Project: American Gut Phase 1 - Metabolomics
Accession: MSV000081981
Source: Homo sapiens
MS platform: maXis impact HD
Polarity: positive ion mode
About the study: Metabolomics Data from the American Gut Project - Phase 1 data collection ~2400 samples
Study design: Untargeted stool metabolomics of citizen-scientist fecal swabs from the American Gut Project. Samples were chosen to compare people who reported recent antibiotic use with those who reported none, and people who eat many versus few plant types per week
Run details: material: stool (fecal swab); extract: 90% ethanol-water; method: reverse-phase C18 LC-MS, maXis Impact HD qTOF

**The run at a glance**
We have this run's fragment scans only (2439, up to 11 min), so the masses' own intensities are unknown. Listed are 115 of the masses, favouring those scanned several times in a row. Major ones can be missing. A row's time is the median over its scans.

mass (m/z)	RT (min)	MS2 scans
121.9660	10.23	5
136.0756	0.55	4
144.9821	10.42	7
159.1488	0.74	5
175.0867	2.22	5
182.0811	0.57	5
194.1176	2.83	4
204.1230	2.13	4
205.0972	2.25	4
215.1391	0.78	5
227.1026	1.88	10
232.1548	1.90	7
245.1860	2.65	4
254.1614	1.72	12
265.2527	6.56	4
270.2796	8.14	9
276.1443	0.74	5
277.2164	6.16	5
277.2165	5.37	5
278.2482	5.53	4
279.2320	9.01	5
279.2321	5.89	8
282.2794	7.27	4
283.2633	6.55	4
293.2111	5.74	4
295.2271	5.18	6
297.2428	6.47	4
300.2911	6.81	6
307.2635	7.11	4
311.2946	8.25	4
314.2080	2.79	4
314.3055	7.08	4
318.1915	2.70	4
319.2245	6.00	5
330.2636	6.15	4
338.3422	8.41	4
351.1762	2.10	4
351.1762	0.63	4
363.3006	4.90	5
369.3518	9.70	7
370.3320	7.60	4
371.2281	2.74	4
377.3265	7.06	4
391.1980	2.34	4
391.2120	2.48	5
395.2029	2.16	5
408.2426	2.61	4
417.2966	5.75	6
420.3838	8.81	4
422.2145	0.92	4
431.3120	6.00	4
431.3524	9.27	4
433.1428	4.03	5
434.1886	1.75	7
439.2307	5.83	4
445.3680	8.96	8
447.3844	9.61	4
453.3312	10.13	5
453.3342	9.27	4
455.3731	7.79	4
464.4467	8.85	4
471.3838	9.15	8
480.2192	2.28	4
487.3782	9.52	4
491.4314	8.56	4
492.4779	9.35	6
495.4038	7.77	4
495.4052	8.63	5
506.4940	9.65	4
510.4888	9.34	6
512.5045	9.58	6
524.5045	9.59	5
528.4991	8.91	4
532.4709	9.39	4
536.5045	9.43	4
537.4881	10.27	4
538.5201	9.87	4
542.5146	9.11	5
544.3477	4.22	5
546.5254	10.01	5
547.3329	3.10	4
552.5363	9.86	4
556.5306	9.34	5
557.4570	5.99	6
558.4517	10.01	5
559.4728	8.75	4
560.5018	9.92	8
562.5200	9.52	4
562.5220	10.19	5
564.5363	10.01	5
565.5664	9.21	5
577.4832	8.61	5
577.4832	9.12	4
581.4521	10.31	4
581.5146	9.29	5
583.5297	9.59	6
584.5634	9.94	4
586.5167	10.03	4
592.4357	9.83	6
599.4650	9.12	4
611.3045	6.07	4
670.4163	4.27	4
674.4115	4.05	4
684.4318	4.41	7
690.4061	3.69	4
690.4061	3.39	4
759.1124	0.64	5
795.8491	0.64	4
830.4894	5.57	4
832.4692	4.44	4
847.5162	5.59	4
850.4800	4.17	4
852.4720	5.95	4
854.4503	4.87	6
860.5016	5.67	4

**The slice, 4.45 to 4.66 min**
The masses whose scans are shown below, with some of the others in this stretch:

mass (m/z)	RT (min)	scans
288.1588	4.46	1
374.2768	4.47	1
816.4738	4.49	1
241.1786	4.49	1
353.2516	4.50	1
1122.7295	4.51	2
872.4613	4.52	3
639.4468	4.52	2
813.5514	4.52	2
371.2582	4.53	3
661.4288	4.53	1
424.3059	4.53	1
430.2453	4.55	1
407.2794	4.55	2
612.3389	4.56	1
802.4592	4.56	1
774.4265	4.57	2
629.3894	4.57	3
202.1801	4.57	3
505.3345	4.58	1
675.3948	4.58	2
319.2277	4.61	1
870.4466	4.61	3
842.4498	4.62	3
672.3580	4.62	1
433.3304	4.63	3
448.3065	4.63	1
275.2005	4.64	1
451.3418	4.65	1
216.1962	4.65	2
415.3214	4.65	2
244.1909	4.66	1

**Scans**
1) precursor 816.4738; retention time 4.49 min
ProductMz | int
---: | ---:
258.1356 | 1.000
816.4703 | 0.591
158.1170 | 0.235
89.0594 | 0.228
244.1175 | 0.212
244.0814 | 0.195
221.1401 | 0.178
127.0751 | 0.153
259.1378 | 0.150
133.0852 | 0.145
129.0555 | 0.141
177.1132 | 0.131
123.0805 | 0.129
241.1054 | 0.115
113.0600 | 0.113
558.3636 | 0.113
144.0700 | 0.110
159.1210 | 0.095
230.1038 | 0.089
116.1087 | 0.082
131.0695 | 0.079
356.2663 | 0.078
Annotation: Tentative composition C41H70NO15+.
Annotated peaks:
89.0594: C4H9O2+
113.0600: C6H9O2+
123.0805: C8H11O+
127.0751: C7H11O2+
131.0695: C6H11O3+
133.0852: C6H13O3+
158.1170: C8H16NO2+
221.1401: C13H19NO2+•
244.0814: C10H14NO6+
244.1175: C11H18NO5+
558.3636: C29H52NO9+

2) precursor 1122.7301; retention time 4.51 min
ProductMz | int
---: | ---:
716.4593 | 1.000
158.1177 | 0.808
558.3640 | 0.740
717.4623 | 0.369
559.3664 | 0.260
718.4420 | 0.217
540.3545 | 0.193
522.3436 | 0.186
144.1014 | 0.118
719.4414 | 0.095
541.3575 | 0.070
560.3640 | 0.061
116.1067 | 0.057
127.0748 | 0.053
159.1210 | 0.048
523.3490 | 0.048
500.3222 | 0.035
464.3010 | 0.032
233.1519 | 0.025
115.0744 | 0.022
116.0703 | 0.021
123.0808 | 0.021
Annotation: Fragments with one fitting formula: 158.1177 C8H16NO2+, 144.1014 C7H14NO2+, 127.0748 C7H11O2+, 116.1067 C6H14NO+.

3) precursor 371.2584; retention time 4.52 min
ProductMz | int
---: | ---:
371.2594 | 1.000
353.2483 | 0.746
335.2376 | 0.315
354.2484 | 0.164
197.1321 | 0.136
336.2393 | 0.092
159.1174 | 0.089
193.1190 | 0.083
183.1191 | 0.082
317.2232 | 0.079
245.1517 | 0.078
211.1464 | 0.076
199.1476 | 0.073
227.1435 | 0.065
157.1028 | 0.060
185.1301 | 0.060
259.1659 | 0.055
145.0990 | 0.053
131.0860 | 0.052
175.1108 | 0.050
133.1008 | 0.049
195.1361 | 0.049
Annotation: Composition C24H35O3+; not identified further. This scan alone may not settle the call.

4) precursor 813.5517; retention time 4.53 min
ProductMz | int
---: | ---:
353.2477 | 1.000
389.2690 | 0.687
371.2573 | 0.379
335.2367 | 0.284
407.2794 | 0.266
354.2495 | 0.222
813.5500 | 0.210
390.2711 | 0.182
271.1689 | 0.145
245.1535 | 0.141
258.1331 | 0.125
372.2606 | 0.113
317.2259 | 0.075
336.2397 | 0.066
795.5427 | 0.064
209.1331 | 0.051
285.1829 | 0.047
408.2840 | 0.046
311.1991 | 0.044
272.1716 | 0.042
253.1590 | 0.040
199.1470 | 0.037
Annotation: Composition C48H77O10+; not identified further. Likely class: Steroids and steroid derivatives.
Annotated peaks:
245.1535: C16H21O2+
253.1590: C18H21O+
271.1689: C18H23O2+
311.1991: C21H27O2+
317.2259: C24H29+
335.2367: C24H31O+
353.2477: C24H33O2+
371.2573: C24H35O3+
389.2690: C24H37O4+
407.2794: C24H39O5+
813.5500: C48H77O10+ precursor

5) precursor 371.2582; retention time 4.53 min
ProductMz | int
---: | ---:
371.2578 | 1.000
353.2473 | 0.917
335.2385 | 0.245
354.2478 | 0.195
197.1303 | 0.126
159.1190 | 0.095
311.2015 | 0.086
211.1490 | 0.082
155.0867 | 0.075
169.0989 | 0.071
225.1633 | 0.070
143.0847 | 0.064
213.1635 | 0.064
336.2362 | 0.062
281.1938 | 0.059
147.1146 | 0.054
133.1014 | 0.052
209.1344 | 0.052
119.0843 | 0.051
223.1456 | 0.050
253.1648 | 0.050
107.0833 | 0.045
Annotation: C24H35O3+; most likely C24H38O5 as [M+H-2H2O]+. No structure assigned. Likely class: Steroids and steroid derivatives. This scan alone may not settle the call.
Possible structures (probability):
7-Ketodeoxycholic acid, CC(CCC(=O)O)C1CCC2C3C(=O)CC4CC(O)CCC4(C)C3CC(O)C12C as [M+H-2H2O]+, p=0.14
3-Oxo-5beta-chola-7,9(11)-dien-24-oic Acid, CC(CCC(=O)O)C1CCC2C3=CCC4CC(=O)CCC4(C)C3=CCC21C as [M+H]+, p=0.03
something else, p=0.83
Annotated peaks:
119.0843: C9H11+
133.1014: C10H13+
143.0847: C11H11+
213.1635: C16H21+ loss of C8H14O3
225.1633: C17H21+ loss of C7H14O3
353.2473: C24H33O2+ loss of H2O
371.2578: C24H35O3+ precursor

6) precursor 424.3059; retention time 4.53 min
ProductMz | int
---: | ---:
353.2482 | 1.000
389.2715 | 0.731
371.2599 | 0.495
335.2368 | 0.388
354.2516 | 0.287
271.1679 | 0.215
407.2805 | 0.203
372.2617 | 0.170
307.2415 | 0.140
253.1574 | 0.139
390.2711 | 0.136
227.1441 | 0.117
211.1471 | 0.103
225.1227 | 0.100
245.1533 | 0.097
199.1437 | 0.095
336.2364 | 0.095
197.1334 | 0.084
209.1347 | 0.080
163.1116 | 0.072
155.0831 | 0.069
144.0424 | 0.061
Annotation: Elutes with scan 5, and together they fit one molecule, C24H38O5, as [M+H-2H2O]+ there and [M+NH4]+ here. Tentatively 7-Ketodeoxycholic acid, CC(CCC(=O)O)C1CCC2C3C(=O)CC4CC(O)CCC4(C)C3CC(O)C12C (C24H38O5, [M+NH4]+).

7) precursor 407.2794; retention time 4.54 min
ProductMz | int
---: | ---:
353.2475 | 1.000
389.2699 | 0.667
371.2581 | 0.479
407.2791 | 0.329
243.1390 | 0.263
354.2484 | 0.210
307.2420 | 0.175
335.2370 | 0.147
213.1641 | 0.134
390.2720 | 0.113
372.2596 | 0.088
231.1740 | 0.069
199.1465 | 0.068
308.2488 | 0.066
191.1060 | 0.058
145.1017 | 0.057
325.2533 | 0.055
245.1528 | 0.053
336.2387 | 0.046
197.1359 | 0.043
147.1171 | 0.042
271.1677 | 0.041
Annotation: Appears at about the same time as scan 6, and together they fit one molecule, C24H38O5, as [M+NH4]+ there and [M+H]+ here. Going by this scan only: Tentatively 3-alpha-7-beta-12-keto, CC(CCC(=O)O)C1CCC2C3C(O)CC4CC(O)CCC4(C)C3CC(=O)C12C (C24H38O5, [M+H]+). Likely class: Steroids and steroid derivatives.
Possible structures for C24H38O5 [M+H]+ (probability):
3-alpha-7-beta-12-keto, CC(CCC(=O)O)C1CCC2C3C(O)CC4CC(O)CCC4(C)C3CC(=O)C12C, p=0.57
3alpha,12beta-Dihydroxy-11-oxo-5beta-cholan-24-oic Acid, CC(CCC(=O)O)C1CCC2C3CCC4CC(O)CCC4(C)C3C(=O)C(O)C12C, p=0.05
CC(CCC(=O)O)C1CC(=O)C2C3CCC4CC(O)CCC4(C)C3CC(O)C12C, p=0.04
something else, p=0.34
Annotated peaks:
145.1017: C11H13+
147.1171: C11H15+
191.1060: C12H15O2+
213.1641: C16H21+ loss of C8H18O5
231.1740: C16H23O+ loss of C8H16O4
245.1528: C16H21O2+ loss of C8H18O3
307.2420: C23H31+
335.2370: C24H31O+
353.2475: C24H33O2+ loss of 3 H2O
371.2581: C24H35O3+ loss of 2 H2O

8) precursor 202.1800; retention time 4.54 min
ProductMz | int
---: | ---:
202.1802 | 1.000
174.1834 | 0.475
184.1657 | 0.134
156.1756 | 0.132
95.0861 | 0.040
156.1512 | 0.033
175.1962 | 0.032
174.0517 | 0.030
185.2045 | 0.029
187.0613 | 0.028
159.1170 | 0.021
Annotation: Composition C11H24NO2+; not identified further. This scan alone may not settle the call.

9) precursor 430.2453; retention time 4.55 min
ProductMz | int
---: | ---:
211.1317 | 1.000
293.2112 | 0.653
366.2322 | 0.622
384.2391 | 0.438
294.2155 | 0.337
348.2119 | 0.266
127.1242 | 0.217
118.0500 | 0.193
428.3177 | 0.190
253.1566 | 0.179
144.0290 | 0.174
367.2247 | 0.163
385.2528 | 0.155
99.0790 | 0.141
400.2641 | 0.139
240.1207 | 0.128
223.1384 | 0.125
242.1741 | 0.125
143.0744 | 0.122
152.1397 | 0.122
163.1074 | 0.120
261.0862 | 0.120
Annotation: Precursor loses CH2O2 to 384.2391. Fragments with one fitting formula: 163.1074 C6H15N2O3+, 144.0290 C5H6NO4+, 118.0500 C4H8NO3+.

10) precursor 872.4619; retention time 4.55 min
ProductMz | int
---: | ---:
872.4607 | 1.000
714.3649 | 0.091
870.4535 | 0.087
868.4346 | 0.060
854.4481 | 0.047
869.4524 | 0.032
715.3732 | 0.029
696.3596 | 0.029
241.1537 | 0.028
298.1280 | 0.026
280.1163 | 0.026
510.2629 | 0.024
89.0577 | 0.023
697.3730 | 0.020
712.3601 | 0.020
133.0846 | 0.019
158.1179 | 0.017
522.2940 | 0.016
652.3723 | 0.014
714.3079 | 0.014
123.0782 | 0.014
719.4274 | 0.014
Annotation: Precursor loses H2O to 854.4481. Fragments with one fitting formula: 158.1179 C8H16NO2+.

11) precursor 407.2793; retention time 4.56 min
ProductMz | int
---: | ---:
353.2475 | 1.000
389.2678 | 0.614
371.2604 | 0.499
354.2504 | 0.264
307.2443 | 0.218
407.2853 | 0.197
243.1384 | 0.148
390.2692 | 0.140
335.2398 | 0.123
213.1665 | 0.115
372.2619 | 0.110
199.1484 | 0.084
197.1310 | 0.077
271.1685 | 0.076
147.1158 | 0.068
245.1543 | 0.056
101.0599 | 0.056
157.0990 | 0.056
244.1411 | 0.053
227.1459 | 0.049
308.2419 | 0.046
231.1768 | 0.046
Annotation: Elutes with scan 6, and the two masses fit one molecule, C24H38O5, as [M+NH4]+ there and [M+H]+ here. The ion is then C24H39O5+.

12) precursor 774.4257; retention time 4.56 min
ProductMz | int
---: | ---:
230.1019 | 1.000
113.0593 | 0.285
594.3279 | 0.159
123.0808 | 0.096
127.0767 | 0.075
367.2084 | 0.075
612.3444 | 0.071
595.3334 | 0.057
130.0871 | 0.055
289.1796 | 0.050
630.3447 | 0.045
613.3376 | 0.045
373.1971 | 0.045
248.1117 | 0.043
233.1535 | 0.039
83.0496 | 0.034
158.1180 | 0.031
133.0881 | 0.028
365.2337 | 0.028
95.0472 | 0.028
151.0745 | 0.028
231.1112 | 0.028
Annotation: Fragments with one fitting formula: 123.0808 C8H11O+, 113.0593 C6H9O2+.

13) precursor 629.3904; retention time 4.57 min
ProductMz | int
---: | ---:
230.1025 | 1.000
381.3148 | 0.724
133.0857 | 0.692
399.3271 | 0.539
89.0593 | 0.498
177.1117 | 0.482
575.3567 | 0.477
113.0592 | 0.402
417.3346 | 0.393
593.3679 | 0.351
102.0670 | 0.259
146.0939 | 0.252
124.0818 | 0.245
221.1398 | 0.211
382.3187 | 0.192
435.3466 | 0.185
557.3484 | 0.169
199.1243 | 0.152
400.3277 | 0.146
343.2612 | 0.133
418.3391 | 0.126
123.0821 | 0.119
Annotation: C33H57O11+; most likely C33H56O11 as [M+H]+. No structure assigned.
Possible structures for C33H56O11 [M+H]+ (probability):
CC(CC(CC(C)(C)O)OC1OC(C(=O)O)C(O)C(O)C1O)C1CCC2C3C(O)CC4CC(O)CCC4(C)C3CC(O)C12C, p=0.40
something else, p=0.60
Annotated peaks:
89.0593: C4H9O2+
113.0592: C6H9O2+
133.0857: C6H13O3+
177.1117: C8H17O4+
343.2612: C23H35O2+
417.3346: C27H45O3+
435.3466: C27H47O4+ loss of C6H10O7
557.3484: C33H49O7+
575.3567: C33H51O8+ loss of 3 H2O
593.3679: C33H53O9+ loss of 2 H2O

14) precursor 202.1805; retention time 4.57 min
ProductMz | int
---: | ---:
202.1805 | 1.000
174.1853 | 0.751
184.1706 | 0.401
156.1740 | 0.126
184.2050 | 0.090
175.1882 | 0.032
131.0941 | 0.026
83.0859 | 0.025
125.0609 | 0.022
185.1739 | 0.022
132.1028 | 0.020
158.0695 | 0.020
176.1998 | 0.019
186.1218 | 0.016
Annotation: C11H24NO2+; most likely C11H23NO2 as [M+H]+. No structure assigned. This scan alone may not settle the call.
Annotated peaks:
156.1740: C10H22N+ loss of CH2O2
174.1853: C10H24NO+ loss of CO
202.1805: C11H24NO2+ precursor

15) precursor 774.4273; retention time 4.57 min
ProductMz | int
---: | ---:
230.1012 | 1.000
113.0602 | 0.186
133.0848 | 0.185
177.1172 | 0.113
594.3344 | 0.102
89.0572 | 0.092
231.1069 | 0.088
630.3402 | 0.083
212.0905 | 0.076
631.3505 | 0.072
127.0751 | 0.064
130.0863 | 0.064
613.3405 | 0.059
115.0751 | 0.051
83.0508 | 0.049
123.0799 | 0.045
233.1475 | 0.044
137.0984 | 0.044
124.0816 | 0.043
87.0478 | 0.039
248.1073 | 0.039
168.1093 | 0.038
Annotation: Fragments with one fitting formula: 130.0863 C6H12NO2+, 127.0751 C7H11O2+, 115.0751 C6H11O2+.

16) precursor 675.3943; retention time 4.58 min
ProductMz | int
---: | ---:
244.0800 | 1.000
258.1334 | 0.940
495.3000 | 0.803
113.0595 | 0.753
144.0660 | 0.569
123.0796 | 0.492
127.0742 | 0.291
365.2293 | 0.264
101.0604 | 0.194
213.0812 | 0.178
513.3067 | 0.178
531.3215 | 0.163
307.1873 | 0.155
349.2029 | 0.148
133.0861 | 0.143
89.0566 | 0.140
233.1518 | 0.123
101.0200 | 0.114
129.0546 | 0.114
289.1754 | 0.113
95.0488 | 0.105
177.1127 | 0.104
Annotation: Fragments with one fitting formula: 133.0861 C6H13O3+, 129.0546 C6H9O3+, 113.0595 C6H9O2+, 95.0488 C6H7O+.

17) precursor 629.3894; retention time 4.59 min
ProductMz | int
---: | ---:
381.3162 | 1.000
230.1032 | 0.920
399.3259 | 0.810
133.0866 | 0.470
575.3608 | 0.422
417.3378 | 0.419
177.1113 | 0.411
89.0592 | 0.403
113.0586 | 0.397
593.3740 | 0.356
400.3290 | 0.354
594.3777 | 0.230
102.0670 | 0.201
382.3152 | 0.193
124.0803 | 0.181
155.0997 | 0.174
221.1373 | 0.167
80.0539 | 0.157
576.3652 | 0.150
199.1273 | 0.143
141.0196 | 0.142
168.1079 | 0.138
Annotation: C33H57O11+; most likely C33H56O11 as [M+H]+. No structure assigned.

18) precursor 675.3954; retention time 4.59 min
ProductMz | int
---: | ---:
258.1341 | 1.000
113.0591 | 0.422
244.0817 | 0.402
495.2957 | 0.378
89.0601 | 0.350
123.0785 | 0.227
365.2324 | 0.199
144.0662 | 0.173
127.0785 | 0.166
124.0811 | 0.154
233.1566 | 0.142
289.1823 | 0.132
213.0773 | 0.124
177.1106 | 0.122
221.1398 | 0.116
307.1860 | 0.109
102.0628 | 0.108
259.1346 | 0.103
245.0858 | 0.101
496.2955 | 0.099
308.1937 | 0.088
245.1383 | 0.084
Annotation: Fragments with one fitting formula: 89.0601 C4H9O2+.

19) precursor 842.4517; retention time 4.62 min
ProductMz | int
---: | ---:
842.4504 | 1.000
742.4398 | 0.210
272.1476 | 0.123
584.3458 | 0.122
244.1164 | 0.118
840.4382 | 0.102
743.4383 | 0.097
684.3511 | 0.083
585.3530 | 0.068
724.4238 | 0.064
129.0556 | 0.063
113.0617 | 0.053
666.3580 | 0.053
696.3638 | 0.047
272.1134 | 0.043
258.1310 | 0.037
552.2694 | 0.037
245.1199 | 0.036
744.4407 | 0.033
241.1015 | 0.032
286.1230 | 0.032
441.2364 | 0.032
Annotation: Tentative composition C42H68NO16+. Another ion of the same compound would help confirm this.

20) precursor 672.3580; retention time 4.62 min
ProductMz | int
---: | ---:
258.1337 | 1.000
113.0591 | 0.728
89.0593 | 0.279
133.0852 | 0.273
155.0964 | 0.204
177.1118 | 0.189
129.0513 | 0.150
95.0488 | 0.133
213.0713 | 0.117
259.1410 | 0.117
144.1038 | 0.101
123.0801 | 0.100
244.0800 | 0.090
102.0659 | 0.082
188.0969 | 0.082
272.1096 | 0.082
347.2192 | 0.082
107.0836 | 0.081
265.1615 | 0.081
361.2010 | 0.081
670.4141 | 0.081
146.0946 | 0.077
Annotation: Fragments with one fitting formula: 123.0801 C8H11O+, 113.0591 C6H9O2+, 102.0659 C3H8N3O+, 95.0488 C6H7O+, 89.0593 C4H9O2+.

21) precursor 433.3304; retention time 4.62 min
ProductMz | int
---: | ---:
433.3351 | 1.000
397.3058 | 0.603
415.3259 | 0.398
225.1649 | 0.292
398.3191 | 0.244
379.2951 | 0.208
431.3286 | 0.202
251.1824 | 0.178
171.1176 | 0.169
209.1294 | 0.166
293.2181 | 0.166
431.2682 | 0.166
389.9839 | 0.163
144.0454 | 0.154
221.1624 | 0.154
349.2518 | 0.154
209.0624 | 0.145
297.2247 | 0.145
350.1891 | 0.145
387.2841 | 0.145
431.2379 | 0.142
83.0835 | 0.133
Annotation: No confident match or formula.

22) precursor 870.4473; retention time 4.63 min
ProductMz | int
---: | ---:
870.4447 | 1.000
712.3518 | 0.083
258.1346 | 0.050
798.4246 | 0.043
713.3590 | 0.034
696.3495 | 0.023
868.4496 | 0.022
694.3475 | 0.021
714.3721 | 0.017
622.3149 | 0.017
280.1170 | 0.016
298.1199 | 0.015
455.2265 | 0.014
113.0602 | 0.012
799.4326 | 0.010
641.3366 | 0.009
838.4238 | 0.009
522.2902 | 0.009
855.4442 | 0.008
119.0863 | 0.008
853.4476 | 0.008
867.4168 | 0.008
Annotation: No confident match or formula.

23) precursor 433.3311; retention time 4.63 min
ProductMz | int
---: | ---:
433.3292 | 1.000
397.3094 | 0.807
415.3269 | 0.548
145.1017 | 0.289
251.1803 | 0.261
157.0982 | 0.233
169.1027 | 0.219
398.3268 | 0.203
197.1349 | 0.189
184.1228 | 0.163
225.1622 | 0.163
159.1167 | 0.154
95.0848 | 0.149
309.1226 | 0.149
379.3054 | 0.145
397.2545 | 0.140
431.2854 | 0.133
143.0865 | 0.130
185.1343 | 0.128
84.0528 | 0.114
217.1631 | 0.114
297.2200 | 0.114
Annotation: Composition C27H45O4+; not identified further.

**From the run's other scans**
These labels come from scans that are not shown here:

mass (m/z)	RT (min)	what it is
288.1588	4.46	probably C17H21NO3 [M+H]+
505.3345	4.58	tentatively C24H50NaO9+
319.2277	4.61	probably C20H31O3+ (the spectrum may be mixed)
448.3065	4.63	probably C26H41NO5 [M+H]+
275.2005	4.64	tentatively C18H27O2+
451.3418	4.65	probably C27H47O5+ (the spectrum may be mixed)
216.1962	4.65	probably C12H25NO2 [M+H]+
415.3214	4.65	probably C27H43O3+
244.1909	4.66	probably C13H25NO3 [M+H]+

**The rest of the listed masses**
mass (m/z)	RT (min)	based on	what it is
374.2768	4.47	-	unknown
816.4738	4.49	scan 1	tentatively C41H70NO15+
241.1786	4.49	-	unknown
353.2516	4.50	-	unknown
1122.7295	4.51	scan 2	unknown
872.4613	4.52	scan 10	unknown
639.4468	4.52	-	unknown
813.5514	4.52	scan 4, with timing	probably [2M+H]+ of the molecule that gives 407.2794 (tentatively 3-alpha-7-beta-12-keto)
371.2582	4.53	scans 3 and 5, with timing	probably [M+H-2H2O]+ of the molecule that gives 407.2794 (tentatively 3-alpha-7-beta-12-keto)
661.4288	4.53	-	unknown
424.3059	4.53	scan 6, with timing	tentatively 7-Ketodeoxycholic acid, C24H38O5 [M+NH4]+, though it may just be [M+NH4]+ of the molecule that gives 407.2794 (tentatively 3-alpha-7-beta-12-keto)
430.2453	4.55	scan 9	unknown
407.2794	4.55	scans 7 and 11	tentatively 3-alpha-7-beta-12-keto, C24H38O5 [M+H]+
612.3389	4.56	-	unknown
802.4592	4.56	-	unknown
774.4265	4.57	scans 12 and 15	unknown
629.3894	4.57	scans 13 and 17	probably C33H56O11 [M+H]+
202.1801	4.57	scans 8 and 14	probably C11H23NO2 [M+H]+
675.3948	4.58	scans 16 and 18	unknown
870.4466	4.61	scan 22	unknown
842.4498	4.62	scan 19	tentatively C42H68NO16+
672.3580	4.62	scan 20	unknown
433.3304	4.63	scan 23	probably C27H45O4+

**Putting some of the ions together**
- At 4.55 min, 3 masses probably come from one molecule, tentatively 3-alpha-7-beta-12-keto (C24H38O5): 407.2794 [M+H]+, 371.2582 [M+H-2H2O]+ and 813.5514 [2M+H]+.